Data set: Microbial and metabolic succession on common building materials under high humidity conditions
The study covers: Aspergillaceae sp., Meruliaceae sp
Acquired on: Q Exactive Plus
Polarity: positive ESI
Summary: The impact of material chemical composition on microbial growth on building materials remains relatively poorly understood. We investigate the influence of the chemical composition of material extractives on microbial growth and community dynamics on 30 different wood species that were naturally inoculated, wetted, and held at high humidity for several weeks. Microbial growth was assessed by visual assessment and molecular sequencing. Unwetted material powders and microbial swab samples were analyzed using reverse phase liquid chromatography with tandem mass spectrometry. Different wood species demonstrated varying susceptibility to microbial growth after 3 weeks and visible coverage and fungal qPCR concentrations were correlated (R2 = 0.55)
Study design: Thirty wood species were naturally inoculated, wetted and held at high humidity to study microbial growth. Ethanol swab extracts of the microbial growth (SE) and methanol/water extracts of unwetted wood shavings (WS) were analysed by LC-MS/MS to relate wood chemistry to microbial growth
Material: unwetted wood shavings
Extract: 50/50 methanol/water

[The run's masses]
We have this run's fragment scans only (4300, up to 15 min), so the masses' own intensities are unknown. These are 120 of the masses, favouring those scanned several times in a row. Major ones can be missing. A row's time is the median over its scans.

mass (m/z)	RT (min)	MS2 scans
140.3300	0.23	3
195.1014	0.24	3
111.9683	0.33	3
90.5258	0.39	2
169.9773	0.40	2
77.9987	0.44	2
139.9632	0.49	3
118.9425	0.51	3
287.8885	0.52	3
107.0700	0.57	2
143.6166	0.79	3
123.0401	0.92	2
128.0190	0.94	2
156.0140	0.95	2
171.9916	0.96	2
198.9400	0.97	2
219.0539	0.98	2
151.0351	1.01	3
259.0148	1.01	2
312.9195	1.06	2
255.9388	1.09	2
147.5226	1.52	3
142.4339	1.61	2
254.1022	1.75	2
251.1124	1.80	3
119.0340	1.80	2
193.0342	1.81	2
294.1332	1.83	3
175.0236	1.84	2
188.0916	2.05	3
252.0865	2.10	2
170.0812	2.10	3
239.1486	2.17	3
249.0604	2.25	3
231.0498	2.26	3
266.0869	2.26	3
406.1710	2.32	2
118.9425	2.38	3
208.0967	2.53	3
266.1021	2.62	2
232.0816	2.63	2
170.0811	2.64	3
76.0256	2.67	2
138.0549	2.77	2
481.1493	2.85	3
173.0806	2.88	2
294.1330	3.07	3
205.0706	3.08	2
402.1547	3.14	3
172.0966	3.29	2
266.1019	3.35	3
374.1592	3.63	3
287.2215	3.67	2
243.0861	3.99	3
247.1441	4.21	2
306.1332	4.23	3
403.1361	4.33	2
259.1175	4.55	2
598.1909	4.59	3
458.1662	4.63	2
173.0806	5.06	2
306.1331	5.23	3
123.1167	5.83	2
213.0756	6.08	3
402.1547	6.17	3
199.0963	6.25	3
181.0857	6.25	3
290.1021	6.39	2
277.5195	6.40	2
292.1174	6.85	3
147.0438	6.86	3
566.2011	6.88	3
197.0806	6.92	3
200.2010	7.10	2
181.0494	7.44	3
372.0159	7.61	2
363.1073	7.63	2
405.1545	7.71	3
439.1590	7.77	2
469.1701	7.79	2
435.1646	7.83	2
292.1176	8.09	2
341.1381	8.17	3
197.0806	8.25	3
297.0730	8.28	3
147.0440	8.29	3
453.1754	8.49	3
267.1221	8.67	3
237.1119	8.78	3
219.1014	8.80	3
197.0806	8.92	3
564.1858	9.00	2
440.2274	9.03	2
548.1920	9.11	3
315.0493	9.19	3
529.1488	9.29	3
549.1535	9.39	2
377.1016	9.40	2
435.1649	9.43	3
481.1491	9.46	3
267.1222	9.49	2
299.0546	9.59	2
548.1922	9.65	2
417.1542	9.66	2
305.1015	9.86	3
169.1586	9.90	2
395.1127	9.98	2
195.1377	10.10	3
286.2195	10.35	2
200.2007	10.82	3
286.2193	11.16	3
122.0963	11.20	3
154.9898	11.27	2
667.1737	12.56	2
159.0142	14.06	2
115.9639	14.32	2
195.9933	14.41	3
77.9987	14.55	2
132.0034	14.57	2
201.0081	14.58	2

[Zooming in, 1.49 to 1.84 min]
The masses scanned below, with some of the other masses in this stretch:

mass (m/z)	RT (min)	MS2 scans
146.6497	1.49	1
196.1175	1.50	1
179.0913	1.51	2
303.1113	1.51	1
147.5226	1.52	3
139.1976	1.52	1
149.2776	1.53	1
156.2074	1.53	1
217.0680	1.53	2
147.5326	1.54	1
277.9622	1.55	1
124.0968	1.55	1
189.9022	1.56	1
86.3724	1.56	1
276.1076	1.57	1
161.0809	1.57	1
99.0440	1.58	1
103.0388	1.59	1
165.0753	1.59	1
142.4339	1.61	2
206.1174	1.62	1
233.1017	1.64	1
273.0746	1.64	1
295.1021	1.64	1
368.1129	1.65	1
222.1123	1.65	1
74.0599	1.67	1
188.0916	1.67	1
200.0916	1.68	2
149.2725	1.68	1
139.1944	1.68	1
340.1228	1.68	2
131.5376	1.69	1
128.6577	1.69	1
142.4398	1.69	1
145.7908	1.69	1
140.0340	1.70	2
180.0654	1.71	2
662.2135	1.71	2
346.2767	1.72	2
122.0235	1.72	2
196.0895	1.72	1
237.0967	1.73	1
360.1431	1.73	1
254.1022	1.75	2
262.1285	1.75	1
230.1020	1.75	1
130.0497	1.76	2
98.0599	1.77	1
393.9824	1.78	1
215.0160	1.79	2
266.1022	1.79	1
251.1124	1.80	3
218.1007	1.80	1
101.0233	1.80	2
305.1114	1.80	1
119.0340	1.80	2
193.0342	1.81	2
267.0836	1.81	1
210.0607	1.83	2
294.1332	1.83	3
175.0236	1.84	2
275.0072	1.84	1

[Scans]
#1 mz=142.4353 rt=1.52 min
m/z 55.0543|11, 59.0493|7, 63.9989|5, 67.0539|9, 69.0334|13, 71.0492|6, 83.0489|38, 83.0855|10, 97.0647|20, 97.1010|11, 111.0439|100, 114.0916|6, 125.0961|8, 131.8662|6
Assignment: No formula scored well. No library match.

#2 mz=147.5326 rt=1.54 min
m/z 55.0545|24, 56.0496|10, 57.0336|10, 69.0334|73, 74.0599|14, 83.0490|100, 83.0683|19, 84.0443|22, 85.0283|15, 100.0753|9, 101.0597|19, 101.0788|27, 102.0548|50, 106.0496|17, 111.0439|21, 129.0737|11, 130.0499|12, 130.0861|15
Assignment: No formula scored well. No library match.

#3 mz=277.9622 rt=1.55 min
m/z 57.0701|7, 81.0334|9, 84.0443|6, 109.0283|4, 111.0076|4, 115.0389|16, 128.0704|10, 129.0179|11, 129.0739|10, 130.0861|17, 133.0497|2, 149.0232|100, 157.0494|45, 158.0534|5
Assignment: Low-mass fragments fit 57.0701 C4H9+. No formula scored well. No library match.

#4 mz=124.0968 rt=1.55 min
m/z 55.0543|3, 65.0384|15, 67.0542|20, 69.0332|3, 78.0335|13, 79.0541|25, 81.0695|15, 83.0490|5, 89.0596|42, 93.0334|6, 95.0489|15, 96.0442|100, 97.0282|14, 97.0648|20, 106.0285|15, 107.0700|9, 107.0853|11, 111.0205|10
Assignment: Mass differences fit H2O + NH3 to 89.0596. Best ion formula, uncertain: C4H14NO3+. This ion alone may not settle the call. Much of the strong signal is not assigned to this ion.

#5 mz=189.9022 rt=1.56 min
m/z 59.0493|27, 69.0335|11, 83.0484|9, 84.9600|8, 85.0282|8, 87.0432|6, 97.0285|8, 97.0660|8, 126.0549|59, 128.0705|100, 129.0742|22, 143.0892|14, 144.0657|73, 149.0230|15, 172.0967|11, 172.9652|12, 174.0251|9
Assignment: No formula scored well. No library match.

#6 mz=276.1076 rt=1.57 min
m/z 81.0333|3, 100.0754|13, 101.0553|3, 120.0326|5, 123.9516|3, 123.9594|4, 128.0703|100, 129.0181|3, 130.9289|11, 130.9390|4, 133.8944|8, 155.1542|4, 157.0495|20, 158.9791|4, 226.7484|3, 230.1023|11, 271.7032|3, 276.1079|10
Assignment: Mass differences fit CH2O2 to 230.1023, C6H8O6 to 100.0754. Fragments: 230.1023 C10H16NO5+, 157.0495 C7H9O4+, 128.0703 C6H10NO2+, 100.0754 C5H10NO+. C11H18NO7+; most likely C11H17NO7 as [M+H]+. No structure assigned.

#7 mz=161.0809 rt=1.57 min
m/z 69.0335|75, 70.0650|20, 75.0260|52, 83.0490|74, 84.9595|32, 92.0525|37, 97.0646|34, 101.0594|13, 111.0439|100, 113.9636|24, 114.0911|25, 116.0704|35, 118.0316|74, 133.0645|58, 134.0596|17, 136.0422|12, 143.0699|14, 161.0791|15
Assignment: Mass differences fit H2O to 143.0699, C2H4O2 to 101.0594, CH2O2 + H2O to 97.0646. Low-mass fragments fit 116.0704 C5H10NO2+, 97.0646 C6H9O+, 83.0490 C5H7O+, 70.0650 C4H8N+, 69.0335 C4H5O+. Possible markers: 70.0650 (proline immonium). No formula scored well. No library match.

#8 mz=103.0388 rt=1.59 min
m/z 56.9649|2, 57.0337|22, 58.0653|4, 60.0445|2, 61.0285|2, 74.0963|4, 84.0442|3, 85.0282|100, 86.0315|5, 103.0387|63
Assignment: Fragment formulas: 85.0282 C4H5O2+, 57.0337 C3H5O+. C4H7O3+; most likely C4H6O3 as [M+H]+. No structure assigned.
Ranked candidates for C4H6O3 [M+H]+:
  Acetoacetic acid, CC(=O)CC(=O)O (0.26)
  Succinic acid semialdehyde, O=CCCC(=O)O (0.09)
  not listed (0.65)

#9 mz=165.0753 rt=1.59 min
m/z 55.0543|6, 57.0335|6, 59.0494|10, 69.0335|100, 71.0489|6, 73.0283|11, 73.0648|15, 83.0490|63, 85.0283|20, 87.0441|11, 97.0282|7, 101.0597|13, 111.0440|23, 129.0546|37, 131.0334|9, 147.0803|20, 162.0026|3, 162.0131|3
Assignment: Fragment formulas: 83.0490 C5H7O+, 69.0335 C4H5O+. C6H13O5+; most likely C6H12O5 as [M+H]+. No structure assigned. Likely class: Organooxygen compounds.

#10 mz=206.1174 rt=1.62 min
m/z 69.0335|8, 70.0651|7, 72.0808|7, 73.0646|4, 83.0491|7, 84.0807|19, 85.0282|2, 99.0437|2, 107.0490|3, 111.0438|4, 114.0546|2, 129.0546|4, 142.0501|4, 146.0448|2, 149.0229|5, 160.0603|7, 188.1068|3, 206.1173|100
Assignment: Fragments: 84.0807 C5H10N+, 83.0491 C5H7O+, 73.0646 C4H9O+, 72.0808 C4H10N+, 70.0651 C4H8N+, 69.0335 C4H5O+. Composition C12H16NO2+; not identified further.

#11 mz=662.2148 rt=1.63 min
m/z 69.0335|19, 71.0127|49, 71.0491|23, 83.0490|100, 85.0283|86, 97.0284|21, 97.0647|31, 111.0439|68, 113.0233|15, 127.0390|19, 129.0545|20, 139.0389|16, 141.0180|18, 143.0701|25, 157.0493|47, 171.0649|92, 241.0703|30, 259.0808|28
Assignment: C24H40NO20+; most likely C24H36O20 as [M+NH4]+. No structure assigned. Likely class: Organooxygen compounds.

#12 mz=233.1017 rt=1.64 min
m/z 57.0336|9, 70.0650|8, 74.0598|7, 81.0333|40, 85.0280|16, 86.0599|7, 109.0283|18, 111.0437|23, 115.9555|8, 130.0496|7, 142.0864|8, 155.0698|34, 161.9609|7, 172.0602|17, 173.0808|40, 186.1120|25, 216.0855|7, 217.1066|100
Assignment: Mass differences fit C2H4O2 to 173.0808. Fragment formulas: 173.0808 C8H13O4+, 155.0698 C8H11O3+, 111.0437 C6H7O2+, 81.0333 C5H5O+. Best ion formula, uncertain: C10H17O6+.
Ranked candidates for C10H16O6 [M+H]+:
  [(2R,3S)-3-acetyloxy-5-methoxyoxolan-2-yl]methyl acetate, COC1CC(OC(C)=O)C(COC(C)=O)O1 (0.18)
  [(3S,4R,5R)-4-acetyloxy-5-methoxyoxan-3-yl] acetate, COC1COCC(OC(C)=O)C1OC(C)=O (0.09)
  [(2R,3S,4S)-3-acetyloxy-4-methoxyoxolan-2-yl]methyl acetate, COC1COC(COC(C)=O)C1OC(C)=O (0.04)
  not listed (0.69)

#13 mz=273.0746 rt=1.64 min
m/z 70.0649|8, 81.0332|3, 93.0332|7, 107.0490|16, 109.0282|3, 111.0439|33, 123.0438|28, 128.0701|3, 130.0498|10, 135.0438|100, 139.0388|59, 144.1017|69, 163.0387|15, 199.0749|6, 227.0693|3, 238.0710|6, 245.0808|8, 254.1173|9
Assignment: Peaks explained: 163.0387 C9H7O3+, 139.0388 C7H7O3+, 135.0438 C8H7O2+, 123.0438 C7H7O2+, 111.0439 C6H7O2+, 107.0490 C7H7O+. C15H13O5+; most likely C15H12O5 as [M+H]+. No structure assigned.

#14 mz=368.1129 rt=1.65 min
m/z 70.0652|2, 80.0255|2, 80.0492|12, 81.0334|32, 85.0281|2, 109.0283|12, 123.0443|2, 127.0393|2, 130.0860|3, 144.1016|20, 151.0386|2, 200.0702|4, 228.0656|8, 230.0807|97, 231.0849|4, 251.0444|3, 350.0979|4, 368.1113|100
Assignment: Fragment formulas: 230.0807 C13H12NO3+, 81.0334 C5H5O+. Best formula C20H17NO6 as [M+H]+; not identified further.

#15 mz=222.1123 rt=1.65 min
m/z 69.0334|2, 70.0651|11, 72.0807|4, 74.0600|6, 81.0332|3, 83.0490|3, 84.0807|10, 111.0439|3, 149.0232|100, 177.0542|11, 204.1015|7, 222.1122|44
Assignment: Best ion formula, uncertain: C12H16NO3+. This ion alone may not settle the call.

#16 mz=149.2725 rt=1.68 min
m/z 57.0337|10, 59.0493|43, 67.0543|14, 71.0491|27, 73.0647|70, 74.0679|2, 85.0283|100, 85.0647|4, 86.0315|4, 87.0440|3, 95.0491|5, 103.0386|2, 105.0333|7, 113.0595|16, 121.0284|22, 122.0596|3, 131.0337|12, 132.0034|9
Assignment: No formula scored well. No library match.

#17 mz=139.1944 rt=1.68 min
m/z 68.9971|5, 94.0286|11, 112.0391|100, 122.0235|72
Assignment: No formula scored well. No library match.

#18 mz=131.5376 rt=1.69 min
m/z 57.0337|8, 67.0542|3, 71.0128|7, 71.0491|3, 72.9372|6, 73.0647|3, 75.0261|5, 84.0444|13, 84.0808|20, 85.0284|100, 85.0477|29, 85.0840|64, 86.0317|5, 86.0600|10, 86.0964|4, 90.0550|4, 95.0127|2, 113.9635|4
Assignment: No formula scored well. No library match.

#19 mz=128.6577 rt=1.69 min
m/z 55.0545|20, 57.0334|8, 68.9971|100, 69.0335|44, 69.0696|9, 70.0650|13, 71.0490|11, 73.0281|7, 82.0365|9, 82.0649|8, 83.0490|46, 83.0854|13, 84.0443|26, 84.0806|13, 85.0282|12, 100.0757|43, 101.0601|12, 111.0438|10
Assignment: No formula scored well. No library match.

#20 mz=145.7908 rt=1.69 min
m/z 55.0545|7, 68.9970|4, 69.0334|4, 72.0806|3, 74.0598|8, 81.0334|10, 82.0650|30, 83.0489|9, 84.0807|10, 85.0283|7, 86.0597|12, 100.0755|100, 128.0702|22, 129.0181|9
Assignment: No formula scored well. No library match.

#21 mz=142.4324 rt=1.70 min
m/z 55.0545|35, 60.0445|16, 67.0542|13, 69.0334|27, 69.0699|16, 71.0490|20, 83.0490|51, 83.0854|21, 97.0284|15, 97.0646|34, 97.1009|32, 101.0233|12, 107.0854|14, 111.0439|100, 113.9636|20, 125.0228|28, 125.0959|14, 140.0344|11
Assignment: No formula scored well. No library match.

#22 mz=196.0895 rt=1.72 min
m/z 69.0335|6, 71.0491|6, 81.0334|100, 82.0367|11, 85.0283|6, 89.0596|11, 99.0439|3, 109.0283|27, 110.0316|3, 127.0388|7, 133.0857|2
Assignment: C7H15O6+; most likely C7H14O6 as [M+H]+. No structure assigned. What was isolated is the M+1 isotope of that ion.

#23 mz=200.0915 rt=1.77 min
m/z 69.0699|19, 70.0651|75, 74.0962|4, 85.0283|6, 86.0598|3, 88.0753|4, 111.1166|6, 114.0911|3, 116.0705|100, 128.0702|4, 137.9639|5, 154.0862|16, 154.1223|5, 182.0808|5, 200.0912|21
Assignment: Fragment formulas: 116.0705 C5H10NO2+, 70.0651 C4H8N+, 69.0699 C5H9+. Composition C9H14NO4+; not identified further. Likely class: Carboxylic acids and derivatives.

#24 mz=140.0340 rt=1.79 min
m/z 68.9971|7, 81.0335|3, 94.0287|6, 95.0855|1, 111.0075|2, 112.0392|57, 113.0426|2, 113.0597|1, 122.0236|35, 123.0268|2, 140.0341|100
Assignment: Assigned ions: 122.0236 C6H4NO2+, 112.0392 C5H6NO2+. C6H6NO3+; most likely C6H5NO3 as [M+H]+. No structure assigned.
Ranked candidates for C6H5NO3 [M+H]+:
  5-Hydroxypicolinic acid, O=C(O)c1ccc(O)cn1 (0.16)
  2-oxo-3H-pyridine-6-carboxylic acid, O=C1CC=CC(C(=O)O)=N1 (0.03)
  not listed (0.81)

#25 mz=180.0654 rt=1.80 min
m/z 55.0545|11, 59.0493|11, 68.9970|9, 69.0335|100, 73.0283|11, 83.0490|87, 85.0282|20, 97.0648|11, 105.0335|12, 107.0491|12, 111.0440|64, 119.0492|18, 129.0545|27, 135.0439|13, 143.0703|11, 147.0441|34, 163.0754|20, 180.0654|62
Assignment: Assigned ions: 135.0439 C8H7O2+, 119.0492 C8H7O+, 111.0440 C6H7O2+, 85.0282 C4H5O2+, 83.0490 C5H7O+, 69.0335 C4H5O+. Best ion formula, uncertain: C9H10NO3+.

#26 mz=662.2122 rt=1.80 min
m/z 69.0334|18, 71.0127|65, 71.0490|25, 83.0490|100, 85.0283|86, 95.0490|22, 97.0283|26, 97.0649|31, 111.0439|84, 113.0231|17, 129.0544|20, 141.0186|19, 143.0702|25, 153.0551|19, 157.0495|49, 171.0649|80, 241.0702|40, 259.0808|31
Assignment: Peaks explained: 111.0439 C6H7O2+, 85.0283 C4H5O2+, 83.0490 C5H7O+. C24H40NO20+; most likely C24H36O20 as [M+NH4]+. No structure assigned.

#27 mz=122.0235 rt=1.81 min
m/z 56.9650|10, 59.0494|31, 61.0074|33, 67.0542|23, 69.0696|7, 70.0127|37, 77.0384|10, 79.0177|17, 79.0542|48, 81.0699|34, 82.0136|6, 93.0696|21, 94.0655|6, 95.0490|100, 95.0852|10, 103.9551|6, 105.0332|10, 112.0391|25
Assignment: Mass differences fit HNCO to 79.0177. Composition C6H4NO2+; not identified further. Much of the strong signal is not assigned to this ion.

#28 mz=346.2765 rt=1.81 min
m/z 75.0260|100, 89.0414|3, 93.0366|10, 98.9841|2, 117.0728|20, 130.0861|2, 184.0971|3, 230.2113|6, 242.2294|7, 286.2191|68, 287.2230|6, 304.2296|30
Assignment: Mass differences fit C3H6 to 304.2296. Tentative formulas, best first: C19H40NO2S+ 0.40. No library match.

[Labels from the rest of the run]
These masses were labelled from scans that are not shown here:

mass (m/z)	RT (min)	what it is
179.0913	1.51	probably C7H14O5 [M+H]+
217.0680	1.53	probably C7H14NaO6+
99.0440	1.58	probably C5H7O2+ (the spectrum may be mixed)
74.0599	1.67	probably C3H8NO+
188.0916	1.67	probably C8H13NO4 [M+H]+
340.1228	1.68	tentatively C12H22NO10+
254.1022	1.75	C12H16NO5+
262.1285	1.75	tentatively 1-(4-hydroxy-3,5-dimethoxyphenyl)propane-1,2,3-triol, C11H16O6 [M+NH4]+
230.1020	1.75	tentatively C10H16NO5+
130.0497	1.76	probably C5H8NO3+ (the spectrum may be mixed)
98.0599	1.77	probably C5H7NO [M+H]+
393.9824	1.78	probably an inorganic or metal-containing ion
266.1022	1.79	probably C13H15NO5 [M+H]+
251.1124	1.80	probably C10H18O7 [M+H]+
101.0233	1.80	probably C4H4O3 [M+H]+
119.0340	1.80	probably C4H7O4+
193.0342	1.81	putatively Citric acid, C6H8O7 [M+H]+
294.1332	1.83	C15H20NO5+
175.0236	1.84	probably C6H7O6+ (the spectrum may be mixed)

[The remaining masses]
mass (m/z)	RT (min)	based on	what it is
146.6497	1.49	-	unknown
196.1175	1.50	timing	probably [M+NH4]+ of the molecule that gives 179.0913 (C7H14O5)
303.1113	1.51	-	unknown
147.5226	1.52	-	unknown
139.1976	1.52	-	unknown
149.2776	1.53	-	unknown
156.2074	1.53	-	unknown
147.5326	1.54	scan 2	unknown
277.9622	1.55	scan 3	unknown
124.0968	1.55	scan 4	tentatively C4H14NO3+ (the spectrum may be mixed)
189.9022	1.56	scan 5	unknown
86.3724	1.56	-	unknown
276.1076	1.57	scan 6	probably C11H17NO7 [M+H]+
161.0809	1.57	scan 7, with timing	probably [M+H-H2O]+ of the molecule that gives 179.0913 (C7H14O5)
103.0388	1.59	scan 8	probably C4H6O3 [M+H]+
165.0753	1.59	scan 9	probably C6H12O5 [M+H]+
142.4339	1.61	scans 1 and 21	unknown
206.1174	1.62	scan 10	C12H16NO2+
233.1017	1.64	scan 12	tentatively C10H17O6+
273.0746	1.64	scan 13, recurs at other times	probably C15H12O5 [M+H]+ (perhaps background, or a peak's tail)
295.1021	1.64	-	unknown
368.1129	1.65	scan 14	probably C20H17NO6 [M+H]+
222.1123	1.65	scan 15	tentatively C12H16NO3+
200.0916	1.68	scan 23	C9H14NO4+
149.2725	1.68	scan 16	unknown
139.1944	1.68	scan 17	unknown
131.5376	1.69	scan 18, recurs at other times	unknown (perhaps background, or a peak's tail)
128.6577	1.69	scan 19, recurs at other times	unknown (perhaps background, or a peak's tail)
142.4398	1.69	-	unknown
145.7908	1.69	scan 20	unknown
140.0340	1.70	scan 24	probably C6H5NO3 [M+H]+
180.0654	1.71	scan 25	tentatively C9H10NO3+
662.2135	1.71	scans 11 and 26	probably C24H36O20 [M+NH4]+
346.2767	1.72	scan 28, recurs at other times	unknown (perhaps background, or a peak's tail)
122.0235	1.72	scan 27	probably C6H4NO2+ (the spectrum may be mixed)
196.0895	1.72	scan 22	perhaps an isotope peak of C7H15O6+
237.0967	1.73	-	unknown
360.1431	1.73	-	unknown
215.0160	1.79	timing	probably [M+Na]+ of the molecule that gives 193.0342 (putatively Citric acid)
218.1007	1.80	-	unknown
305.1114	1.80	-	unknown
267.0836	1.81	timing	probably [M+Na]+ of the molecule that gives 262.1285 (C11H16O6)
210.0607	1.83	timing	probably [M+NH4]+ of the molecule that gives 193.0342 (putatively Citric acid)
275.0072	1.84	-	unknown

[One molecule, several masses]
- At 1.51 min, 3 masses probably come from one molecule, C7H14O5: 179.0913 [M+H]+, 196.1175 [M+NH4]+ and 161.0809 [M+H-H2O]+.
- At 1.75 min, 2 masses probably come from one molecule, tentatively 1-(4-hydroxy-3,5-dimethoxyphenyl)propane-1,2,3-triol (C11H16O6): 262.1285 [M+NH4]+ and 267.0836 [M+Na]+.
- At 1.81 min, 3 masses probably come from one molecule, putatively Citric acid (C6H8O7): 193.0342 [M+H]+, 215.0160 [M+Na]+ and 210.0607 [M+NH4]+.